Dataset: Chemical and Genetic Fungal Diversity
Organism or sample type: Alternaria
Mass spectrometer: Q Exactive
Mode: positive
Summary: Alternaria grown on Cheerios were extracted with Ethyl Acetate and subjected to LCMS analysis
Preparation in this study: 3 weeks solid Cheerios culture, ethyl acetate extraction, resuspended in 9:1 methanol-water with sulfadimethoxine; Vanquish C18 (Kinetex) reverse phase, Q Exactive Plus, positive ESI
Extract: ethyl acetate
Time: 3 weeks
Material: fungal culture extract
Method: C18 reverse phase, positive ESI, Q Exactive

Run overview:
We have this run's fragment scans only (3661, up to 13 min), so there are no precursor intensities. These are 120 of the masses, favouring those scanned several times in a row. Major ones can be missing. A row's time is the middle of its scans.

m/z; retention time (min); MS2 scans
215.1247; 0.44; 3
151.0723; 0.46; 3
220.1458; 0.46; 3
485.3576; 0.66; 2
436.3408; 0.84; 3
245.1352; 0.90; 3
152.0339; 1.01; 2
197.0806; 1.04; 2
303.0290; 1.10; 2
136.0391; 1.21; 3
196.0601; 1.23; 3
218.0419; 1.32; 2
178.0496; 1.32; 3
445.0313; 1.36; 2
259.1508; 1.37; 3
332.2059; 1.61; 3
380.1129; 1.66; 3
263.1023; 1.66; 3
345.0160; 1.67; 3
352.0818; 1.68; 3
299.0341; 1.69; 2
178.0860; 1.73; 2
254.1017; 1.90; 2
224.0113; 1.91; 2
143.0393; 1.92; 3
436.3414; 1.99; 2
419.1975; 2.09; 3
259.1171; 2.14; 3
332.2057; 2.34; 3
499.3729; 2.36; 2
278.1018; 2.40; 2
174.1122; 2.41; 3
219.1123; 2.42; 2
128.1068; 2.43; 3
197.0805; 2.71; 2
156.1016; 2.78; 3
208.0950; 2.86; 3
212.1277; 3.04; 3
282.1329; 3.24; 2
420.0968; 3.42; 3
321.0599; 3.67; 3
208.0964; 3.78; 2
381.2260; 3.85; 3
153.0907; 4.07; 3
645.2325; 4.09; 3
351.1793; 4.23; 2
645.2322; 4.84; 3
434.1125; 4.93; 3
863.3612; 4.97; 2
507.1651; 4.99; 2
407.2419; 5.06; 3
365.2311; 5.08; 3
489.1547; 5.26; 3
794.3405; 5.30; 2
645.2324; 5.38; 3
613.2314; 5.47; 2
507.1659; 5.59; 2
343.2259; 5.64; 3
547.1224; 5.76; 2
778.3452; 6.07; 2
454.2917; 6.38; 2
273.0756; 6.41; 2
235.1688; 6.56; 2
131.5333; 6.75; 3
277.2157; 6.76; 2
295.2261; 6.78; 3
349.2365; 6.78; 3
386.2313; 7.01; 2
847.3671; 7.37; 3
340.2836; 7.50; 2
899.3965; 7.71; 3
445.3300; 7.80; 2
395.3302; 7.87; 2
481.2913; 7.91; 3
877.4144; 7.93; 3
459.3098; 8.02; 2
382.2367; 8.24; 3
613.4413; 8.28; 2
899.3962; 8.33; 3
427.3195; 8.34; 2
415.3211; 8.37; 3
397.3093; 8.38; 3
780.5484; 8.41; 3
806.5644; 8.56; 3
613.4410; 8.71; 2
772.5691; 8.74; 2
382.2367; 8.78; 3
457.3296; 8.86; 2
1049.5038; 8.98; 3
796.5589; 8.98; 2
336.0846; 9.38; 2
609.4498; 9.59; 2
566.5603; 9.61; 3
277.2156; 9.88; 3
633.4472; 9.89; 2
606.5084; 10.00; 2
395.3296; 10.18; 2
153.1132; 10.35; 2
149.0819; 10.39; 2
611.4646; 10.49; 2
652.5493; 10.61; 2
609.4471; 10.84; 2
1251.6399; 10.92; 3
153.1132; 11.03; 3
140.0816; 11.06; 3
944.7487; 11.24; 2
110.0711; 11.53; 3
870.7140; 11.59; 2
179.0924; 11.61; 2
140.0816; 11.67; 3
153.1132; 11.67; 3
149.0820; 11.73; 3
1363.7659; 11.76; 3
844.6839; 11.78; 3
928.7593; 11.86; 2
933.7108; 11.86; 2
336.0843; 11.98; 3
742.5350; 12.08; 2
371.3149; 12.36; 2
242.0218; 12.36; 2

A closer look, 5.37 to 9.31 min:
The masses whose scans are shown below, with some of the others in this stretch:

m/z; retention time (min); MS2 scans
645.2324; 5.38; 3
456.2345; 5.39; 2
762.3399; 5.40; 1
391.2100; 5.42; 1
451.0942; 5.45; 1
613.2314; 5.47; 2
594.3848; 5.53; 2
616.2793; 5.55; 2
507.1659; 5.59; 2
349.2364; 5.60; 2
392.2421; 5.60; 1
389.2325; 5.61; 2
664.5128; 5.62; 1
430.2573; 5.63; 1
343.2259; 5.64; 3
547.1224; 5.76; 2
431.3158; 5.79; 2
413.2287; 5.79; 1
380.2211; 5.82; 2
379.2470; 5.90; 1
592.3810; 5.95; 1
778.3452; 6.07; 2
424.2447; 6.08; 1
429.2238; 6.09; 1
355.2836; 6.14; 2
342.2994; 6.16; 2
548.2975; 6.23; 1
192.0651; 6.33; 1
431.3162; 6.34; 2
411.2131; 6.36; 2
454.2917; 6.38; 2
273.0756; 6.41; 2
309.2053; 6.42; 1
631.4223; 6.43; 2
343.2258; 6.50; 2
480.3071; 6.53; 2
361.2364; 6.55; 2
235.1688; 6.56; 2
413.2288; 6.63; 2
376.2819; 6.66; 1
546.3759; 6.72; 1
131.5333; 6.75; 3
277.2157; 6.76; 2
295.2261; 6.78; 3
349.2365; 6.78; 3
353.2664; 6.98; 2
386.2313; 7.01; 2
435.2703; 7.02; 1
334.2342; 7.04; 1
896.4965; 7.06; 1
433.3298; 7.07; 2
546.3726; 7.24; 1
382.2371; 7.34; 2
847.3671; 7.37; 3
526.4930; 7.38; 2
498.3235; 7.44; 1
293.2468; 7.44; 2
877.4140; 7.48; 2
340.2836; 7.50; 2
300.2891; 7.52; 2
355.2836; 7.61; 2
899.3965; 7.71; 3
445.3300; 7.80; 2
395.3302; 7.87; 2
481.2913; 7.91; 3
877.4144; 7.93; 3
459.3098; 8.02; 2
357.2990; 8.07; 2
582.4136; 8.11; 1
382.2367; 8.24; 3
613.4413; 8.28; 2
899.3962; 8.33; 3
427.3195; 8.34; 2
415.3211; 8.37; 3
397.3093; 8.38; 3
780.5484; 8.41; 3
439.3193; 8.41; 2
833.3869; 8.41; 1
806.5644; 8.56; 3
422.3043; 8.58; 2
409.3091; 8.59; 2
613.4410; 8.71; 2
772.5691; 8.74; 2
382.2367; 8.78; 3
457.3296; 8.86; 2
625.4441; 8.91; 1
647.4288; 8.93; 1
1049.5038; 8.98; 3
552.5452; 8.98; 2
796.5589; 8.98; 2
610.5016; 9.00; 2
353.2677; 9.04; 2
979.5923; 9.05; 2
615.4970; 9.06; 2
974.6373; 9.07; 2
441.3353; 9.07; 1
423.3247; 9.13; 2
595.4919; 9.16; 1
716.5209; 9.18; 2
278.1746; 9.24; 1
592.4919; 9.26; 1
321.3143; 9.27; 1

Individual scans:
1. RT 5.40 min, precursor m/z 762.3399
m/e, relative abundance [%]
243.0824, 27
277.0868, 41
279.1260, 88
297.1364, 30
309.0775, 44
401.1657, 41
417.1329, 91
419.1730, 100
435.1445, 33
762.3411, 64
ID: No annotation.

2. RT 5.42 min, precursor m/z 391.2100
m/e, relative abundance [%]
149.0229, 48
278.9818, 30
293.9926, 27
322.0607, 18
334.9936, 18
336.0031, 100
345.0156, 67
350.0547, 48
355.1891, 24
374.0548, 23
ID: Reads as metal adduct ion.

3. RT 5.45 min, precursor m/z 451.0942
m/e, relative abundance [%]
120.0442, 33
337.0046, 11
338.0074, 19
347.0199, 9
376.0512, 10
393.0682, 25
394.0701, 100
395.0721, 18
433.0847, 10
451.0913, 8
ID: The ion is C23H19N2O6S+. This scan alone may not settle the call.

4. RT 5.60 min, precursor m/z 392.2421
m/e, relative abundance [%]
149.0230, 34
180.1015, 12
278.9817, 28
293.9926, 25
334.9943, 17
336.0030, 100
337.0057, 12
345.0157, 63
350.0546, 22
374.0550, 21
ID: Ion formula probably C22H34NO5+.

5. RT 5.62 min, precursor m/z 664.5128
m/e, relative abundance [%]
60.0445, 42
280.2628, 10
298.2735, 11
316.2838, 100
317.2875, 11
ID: Ion formula probably C39H70NO7+.
Peaks:
  280.2628 C18H34NO+
  298.2735 C18H36NO2+
  316.2838 C18H38NO3+

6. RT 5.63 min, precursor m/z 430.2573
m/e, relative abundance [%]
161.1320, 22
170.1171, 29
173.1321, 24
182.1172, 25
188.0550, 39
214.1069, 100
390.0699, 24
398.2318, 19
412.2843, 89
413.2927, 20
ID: Likely formula C25H35NO5 ([M+H]+, ion C25H36NO5+).
Peaks:
  161.1320 C12H17+
  170.1171 C9H16NO2+
  173.1321 C13H17+
  182.1172 C10H16NO2+
  188.0550 C7H10NO5+
  214.1069 C10H16NO4+
  398.2318 C24H32NO4+ (loss of CH4O)

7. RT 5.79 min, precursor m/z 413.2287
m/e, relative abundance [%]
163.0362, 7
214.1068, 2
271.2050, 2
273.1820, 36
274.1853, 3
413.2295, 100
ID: [M+Na]+ of C23H34O5; a weak lead is Tricycloalternarene D, CC(=O)COC(C)CCCC(C)C1=CCC2(C)OC3=C(CC12)C(=O)C(O)CC3 or something close to it.
Peaks:
  163.0362 C7H8NaO3+
  271.2050 C19H27O+
  273.1820 C16H26NaO2+
  413.2295 precursor
Candidates for C23H34O5 [M+Na]+, with the chance of each:
  Tricycloalternarene D, CC(=O)COC(C)CCCC(C)C1=CCC2(C)OC3=C(CC12)C(=O)C(O)CC3 0.42
  CC(=O)OCC(C)CCCC(C)C1=CCC2(C)OC3=C(CC12)C(=O)C(O)CC3 0.10
  not listed 0.48

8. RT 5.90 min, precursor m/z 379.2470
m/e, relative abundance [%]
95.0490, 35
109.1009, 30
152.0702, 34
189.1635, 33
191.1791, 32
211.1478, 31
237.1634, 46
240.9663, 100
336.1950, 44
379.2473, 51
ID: Likely formula C22H34O5 ([M+H]+, ion C22H35O5+). Likely class: Prenol lipids.
Peaks:
  95.0490 C6H7O+
  109.1009 C8H13+
  189.1635 C14H21+
  191.1791 C14H23+
  379.2473 precursor

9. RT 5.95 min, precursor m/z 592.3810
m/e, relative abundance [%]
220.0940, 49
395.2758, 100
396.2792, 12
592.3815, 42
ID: Ranked ion formulas (unconfirmed): C31H55NNaO8+ 0.27.

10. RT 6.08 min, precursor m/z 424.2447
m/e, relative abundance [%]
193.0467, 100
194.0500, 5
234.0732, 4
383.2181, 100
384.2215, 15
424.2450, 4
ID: Ion formula probably C24H35NNaO4+. This ion alone may not settle the call.
Peaks:
  193.0467 C8H10NaO4+
  234.0732 C10H13NNaO4+
  383.2181 C22H32NaO4+ (loss of C2H3N)
  424.2450 precursor

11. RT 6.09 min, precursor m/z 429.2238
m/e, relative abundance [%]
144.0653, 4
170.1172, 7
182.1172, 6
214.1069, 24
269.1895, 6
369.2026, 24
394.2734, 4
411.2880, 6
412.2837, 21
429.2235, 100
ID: Likely formula C23H34O6 ([M+Na]+, ion C23H34NaO6+).

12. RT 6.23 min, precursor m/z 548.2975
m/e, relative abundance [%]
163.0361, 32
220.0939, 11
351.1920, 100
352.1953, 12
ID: Ion formula probably C33H42NO6+. This scan alone may not settle the call.

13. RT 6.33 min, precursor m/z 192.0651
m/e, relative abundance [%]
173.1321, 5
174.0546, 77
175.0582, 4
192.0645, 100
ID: Likely formula C10H9NO3 ([M+H]+, ion C10H10NO3+). This scan alone may not settle the call.
Peaks:
  174.0546 C10H8NO2+ (loss of H2O)
  192.0645 precursor

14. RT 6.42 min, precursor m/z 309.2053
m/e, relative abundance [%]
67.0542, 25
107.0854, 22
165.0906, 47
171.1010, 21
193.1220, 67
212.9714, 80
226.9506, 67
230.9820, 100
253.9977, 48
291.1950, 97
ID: Ion formula probably C18H29O4+.
Peaks:
  67.0542 C5H7+
  107.0854 C8H11+
  165.0906 C10H13O2+
  171.1010 C9H15O3+
  193.1220 C12H17O2+
  291.1950 C18H27O3+ (loss of H2O)

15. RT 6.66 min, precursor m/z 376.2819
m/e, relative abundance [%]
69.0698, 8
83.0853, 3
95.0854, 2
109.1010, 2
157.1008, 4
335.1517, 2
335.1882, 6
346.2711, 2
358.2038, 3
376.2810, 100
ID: Neutral losses: CH2O to 346.2711. Small ions: 157.1008 C12H13+, 109.1010 C8H13+, 95.0854 C7H11+, 83.0853 C6H11+, 69.0698 C5H9+.

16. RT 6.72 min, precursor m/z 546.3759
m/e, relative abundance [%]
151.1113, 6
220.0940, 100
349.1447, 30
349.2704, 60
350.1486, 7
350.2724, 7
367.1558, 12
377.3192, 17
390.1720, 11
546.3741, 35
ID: Ion formula probably C30H53NNaO6+. This ion alone may not settle the call.
Peaks:
  151.1113 C10H15O+
  220.0940 C10H15NNaO3+
  349.2704 C20H38NaO3+
  377.3192 C28H41+
  546.3741 precursor

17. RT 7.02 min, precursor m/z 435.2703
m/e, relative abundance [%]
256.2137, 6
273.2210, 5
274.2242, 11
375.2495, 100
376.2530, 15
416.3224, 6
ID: Ion formula probably C23H40NaO6+.
Peaks:
  273.2210 C19H29O+
  375.2495 C21H36NaO4+ (loss of C2H4O2)

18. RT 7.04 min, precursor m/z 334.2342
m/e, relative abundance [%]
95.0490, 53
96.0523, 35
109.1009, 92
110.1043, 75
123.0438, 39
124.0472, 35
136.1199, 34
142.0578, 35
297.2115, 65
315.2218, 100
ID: Small ions: 123.0438 C7H7O2+, 109.1009 C8H13+, 95.0490 C6H7O+.

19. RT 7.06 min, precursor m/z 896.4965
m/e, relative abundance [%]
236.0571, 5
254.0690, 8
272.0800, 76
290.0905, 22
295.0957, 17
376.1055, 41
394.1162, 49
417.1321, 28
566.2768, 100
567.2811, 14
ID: Ion formula probably C44H75NNaO16+. This ion alone may not settle the call.
Peaks:
  295.0957 C18H15O4+
  417.1321 C25H21O6+
  566.2768 C23H45NNaO13+

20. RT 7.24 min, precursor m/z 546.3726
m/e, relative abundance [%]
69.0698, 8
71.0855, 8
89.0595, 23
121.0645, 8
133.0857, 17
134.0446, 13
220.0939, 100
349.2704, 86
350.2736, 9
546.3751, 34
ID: Small ions: 133.0857 C6H13O3+, 121.0645 C8H9O+, 89.0595 C4H9O2+, 71.0855 C5H11+, 69.0698 C5H9+. Often a marker: 133.0857 (polyethylene glycol unit), 89.0595 (polyethylene glycol unit); isomers are possible.

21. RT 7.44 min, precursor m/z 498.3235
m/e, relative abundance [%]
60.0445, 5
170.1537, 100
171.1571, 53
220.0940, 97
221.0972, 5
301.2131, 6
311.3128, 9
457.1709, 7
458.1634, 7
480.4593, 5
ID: Small ions: 170.1537 C10H20NO+, 60.0445 C2H6NO+.

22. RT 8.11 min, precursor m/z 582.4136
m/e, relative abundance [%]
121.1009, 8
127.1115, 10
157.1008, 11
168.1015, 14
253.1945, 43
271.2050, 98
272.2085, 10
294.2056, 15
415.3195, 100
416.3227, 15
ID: Small ions: 157.1008 C12H13+, 127.1115 C8H15O+, 121.1009 C9H13+.

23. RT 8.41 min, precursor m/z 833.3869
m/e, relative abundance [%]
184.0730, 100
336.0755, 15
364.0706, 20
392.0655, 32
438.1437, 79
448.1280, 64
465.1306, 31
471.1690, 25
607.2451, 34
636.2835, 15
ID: Unassigned.

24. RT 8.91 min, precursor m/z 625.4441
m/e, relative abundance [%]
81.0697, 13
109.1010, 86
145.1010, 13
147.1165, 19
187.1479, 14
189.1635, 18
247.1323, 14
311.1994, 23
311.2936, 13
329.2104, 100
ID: Ranked ion formulas (unconfirmed): C39H61O6+ 0.72. If right, neutral C39H60O6, [M+H]+. Assuming C39H61O6+: peaks explained: 329.2104 C21H29O3+, 311.2936 C20H39O2+, 311.1994 C21H27O2+, 247.1323 C15H19O3+, 189.1635 C14H21+, 187.1479 C14H19+, 147.1165 C11H15+, 145.1010 C11H13+, 109.1010 C8H13+, 81.0697 C6H9+.

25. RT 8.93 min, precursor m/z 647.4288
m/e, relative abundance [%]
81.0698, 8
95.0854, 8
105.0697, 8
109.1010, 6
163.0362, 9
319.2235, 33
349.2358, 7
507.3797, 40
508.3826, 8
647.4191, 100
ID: Small ions: 109.1010 C8H13+, 105.0697 C8H9+, 95.0854 C7H11+, 81.0698 C6H9+.

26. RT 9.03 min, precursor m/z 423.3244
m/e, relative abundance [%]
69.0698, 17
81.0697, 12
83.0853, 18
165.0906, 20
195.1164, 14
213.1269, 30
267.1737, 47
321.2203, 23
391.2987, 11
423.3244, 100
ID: Ion formula probably C29H43O2+.
Peaks:
  69.0698 C5H9+
  81.0697 C6H9+
  83.0853 C6H11+
  165.0906 C10H13O2+
  195.1164 C15H15+
  213.1269 C15H17O+
  267.1737 C19H23O+
  321.2203 C23H29O+
  391.2987 C28H39O+ (loss of CH4O)
  423.3244 precursor

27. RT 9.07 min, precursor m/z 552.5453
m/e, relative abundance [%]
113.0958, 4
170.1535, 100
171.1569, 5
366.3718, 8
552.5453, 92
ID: Likely formula C34H69N3O2 ([M+H]+, ion C34H70N3O2+). Likely class: Fatty Acyls.
Peaks:
  113.0958 C7H13O+
  170.1535 C10H20NO+
  366.3718 C24H48NO+
  552.5453 precursor
Candidates for C34H69N3O2 [M+H]+, with the chance of each:
  CCCCCCCCCCCCCCCCCCCC(=O)NCCCCNCCCNC(=O)CCCCCC (in silico) 0.12
  not listed 0.88

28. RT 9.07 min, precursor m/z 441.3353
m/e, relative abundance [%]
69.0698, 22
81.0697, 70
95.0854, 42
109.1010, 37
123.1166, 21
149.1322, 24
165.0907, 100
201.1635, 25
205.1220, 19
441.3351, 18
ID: Likely formula C29H44O3 ([M+H]+, ion C29H45O3+). Likely class: Prenol lipids.
Peaks:
  69.0698 C5H9+
  81.0697 C6H9+
  95.0854 C7H11+
  109.1010 C8H13+
  123.1166 C9H15+
  149.1322 C11H17+
  165.0907 C10H13O2+
  201.1635 C15H21+
  205.1220 C13H17O2+
  441.3351 precursor
Candidates for C29H44O3 [M+H]+, with the chance of each:
  Vatiquinone, CC(C)=CCCC(C)=CCCC(C)=CCCC(C)(O)CCC1=C(C)C(=O)C(C)=C(C)C1=O 0.41
  13'-hydroxy-alpha-tocotrienol, CC(=CCCC(C)=CCCC(C)=CCCC1(C)CCc2c(C)c(O)c(C)c(C)c2O1)CO 0.13
  CC(C)=CCCC(C)=CCCC(C)=CCCC1(C)CCc2c(CO)c(O)c(C)c(C)c2O1 0.06
  not listed 0.40

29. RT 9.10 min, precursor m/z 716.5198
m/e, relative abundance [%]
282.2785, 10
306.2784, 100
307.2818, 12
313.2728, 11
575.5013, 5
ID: The ion is C39H75NO8P+. Likely class: Glycerophospholipids.
Peaks:
  282.2785 C18H36NO+
  306.2784 C20H36NO+
  313.2728 C19H37O3+
  575.5013 C37H67O4+

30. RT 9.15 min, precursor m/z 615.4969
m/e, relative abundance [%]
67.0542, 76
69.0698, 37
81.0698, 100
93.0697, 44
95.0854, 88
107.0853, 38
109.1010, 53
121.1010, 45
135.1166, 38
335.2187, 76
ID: Likely formula C39H66O5 ([M+H]+, ion C39H67O5+). Likely class: Glycerolipids.
Peaks:
  67.0542 C5H7+
  69.0698 C5H9+
  81.0698 C6H9+
  93.0697 C7H9+
  95.0854 C7H11+
  107.0853 C8H11+
  109.1010 C8H13+
  121.1010 C9H13+
  135.1166 C10H15+

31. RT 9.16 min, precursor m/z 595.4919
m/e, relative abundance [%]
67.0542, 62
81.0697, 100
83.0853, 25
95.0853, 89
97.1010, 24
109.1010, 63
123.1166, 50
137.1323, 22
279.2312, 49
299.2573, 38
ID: Ion formula probably C36H67O6+.
Peaks:
  67.0542 C5H7+
  81.0697 C6H9+
  83.0853 C6H11+
  95.0853 C7H11+
  97.1010 C7H13+
  109.1010 C8H13+
  123.1166 C9H15+
  137.1323 C10H17+
  279.2312 C18H31O2+
  299.2573 C18H35O3+

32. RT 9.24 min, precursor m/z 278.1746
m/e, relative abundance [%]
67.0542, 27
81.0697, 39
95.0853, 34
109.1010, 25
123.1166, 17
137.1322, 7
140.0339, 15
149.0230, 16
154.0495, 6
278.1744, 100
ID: Likely formula C16H23NO3 ([M+H]+, ion C16H24NO3+).
Peaks:
  67.0542 C5H7+
  81.0697 C6H9+
  95.0853 C7H11+
  109.1010 C8H13+
  123.1166 C9H15+
  137.1322 C10H17+
  140.0339 C6H6NO3+
  149.0230 C8H5O3+
  154.0495 C7H8NO3+
  278.1744 precursor
Candidates for C16H23NO3 [M+H]+, with the chance of each:
  Cordypyridone B, C=CC1(C)CC(C)CC(C)C1c1c(O)ccn(O)c1=O 0.18
  CC1CC(C)C2c3c(ccn(O)c3=O)OC(C)C2(C)C1 0.08
  Asperpyridone A, COn1ccc2c(c1=O)C1C(C)CC(C)CC1C(C)O2 0.04
  Hypocrellutin A, CC1CC(C)C2c3c(ccn(O)c3=O)OC(C)(C1)C2C 0.04
  Methyl pyridoxatin, C=CC1CC(C)CC(C)C1c1c(O)ccn(OC)c1=O 0.03
  not listed 0.63

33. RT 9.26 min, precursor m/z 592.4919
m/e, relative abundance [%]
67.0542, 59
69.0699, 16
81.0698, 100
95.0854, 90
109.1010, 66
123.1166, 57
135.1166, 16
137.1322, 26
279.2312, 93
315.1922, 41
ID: Likely formula C36H62O5 ([M+NH4]+, ion C36H66NO5+).
Peaks:
  67.0542 C5H7+
  69.0699 C5H9+
  81.0698 C6H9+
  95.0854 C7H11+
  109.1010 C8H13+
  123.1166 C9H15+
  135.1166 C10H15+
  137.1322 C10H17+
  279.2312 C18H31O2+

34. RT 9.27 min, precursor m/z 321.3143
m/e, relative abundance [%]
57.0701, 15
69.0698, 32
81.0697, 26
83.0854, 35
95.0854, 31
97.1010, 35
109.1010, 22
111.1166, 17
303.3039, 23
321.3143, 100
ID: The ion is C22H41O+. Likely class: Fatty Acyls.
Peaks:
  57.0701 C4H9+
  69.0698 C5H9+
  81.0697 C6H9+
  83.0854 C6H11+
  95.0854 C7H11+
  97.1010 C7H13+
  109.1010 C8H13+
  111.1166 C8H15+
  303.3039 C22H39+ (loss of H2O)
  321.3143 precursor

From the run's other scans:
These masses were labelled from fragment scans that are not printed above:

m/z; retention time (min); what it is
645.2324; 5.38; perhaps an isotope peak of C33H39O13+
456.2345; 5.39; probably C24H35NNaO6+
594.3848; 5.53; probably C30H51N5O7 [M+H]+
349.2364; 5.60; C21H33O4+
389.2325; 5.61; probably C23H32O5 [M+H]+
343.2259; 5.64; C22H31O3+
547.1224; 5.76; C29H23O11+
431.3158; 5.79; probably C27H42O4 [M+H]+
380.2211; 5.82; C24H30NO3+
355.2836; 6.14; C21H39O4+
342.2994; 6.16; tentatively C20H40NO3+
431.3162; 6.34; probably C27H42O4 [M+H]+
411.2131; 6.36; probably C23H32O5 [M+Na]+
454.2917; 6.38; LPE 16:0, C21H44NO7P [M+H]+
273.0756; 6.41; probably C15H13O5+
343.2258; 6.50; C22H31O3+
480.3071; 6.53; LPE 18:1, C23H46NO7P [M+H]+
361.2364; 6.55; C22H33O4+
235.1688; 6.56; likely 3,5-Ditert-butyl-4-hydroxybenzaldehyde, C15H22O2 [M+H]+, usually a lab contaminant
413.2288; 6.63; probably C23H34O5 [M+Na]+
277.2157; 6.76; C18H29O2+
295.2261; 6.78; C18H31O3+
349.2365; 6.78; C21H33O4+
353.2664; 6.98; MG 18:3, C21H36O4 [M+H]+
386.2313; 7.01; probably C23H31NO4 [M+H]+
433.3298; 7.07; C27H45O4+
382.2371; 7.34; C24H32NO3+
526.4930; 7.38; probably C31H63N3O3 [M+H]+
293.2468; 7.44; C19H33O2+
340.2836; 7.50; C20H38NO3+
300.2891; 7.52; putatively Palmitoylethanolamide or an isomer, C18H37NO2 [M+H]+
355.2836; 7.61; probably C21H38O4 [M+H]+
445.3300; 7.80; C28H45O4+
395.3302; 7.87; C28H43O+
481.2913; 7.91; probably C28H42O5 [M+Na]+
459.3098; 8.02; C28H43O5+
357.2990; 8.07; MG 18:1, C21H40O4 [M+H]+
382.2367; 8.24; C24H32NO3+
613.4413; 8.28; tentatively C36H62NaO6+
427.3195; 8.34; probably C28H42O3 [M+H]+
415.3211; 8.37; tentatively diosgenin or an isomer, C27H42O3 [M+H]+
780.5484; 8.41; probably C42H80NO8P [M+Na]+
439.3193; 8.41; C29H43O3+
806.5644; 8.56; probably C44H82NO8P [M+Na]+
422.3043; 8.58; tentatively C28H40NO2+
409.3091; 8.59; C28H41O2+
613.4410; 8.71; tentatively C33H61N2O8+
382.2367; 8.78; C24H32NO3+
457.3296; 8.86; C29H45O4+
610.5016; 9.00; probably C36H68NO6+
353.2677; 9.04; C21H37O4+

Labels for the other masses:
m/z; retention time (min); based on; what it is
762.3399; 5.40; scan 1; not assigned
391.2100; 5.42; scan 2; probably a metal adduct ion
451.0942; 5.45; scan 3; probably C23H19N2O6S+
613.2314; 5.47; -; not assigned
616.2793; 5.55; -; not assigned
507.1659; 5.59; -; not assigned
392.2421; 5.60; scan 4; tentatively C22H34NO5+
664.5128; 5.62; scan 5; tentatively C39H70NO7+
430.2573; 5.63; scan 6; probably C25H35NO5 [M+H]+
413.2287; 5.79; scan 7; tentatively Tricycloalternarene D or an isomer, C23H34O5 [M+Na]+
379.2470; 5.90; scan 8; probably C22H34O5 [M+H]+
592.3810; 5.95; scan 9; not assigned
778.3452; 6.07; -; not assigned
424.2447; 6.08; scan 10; tentatively C24H35NNaO4+
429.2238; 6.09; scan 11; probably C23H34O6 [M+Na]+
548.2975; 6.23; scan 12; tentatively C33H42NO6+
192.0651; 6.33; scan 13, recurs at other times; probably C10H9NO3 [M+H]+ (perhaps background, or a peak's tail)
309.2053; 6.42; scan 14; tentatively C18H29O4+
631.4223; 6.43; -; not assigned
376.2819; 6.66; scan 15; not assigned
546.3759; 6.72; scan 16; tentatively C30H53NNaO6+
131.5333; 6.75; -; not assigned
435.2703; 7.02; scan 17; tentatively C23H40NaO6+
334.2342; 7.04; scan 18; not assigned
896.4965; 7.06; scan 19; tentatively C44H75NNaO16+
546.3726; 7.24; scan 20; not assigned
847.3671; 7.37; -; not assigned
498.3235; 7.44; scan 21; not assigned
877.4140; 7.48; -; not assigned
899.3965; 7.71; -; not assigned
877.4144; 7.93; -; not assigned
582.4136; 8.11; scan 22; not assigned
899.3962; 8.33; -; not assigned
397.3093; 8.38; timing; probably [M+H-H2O]+ of the molecule that gives 415.3211 (tentatively diosgenin or an isomer)
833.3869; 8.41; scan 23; not assigned
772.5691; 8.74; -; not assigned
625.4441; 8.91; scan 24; not assigned
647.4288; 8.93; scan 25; not assigned
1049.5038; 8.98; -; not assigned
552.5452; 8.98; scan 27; probably C34H69N3O2 [M+H]+
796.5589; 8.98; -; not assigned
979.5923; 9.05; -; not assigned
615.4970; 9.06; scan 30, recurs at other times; probably C39H66O5 [M+H]+ (perhaps background, or a peak's tail)
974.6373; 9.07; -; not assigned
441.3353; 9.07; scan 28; probably C29H44O3 [M+H]+
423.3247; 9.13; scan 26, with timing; probably [M+H-H2O]+ of the molecule that gives 441.3353 (C29H44O3)
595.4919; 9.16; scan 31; tentatively C36H67O6+
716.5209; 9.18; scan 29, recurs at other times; C39H75NO8P+ (perhaps background, or a peak's tail)
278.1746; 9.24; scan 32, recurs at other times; probably C16H23NO3 [M+H]+ (perhaps background, or a peak's tail)
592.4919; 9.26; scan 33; probably C36H62O5 [M+NH4]+
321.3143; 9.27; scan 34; C22H41O+

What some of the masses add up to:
- At 8.37 min, 2 masses probably come from one molecule, tentatively diosgenin or an isomer (C27H42O3): 415.3211 [M+H]+ and 397.3093 [M+H-H2O]+.
- At 9.07 min, 2 masses probably come from one molecule, C29H44O3: 441.3353 [M+H]+ and 423.3247 [M+H-H2O]+.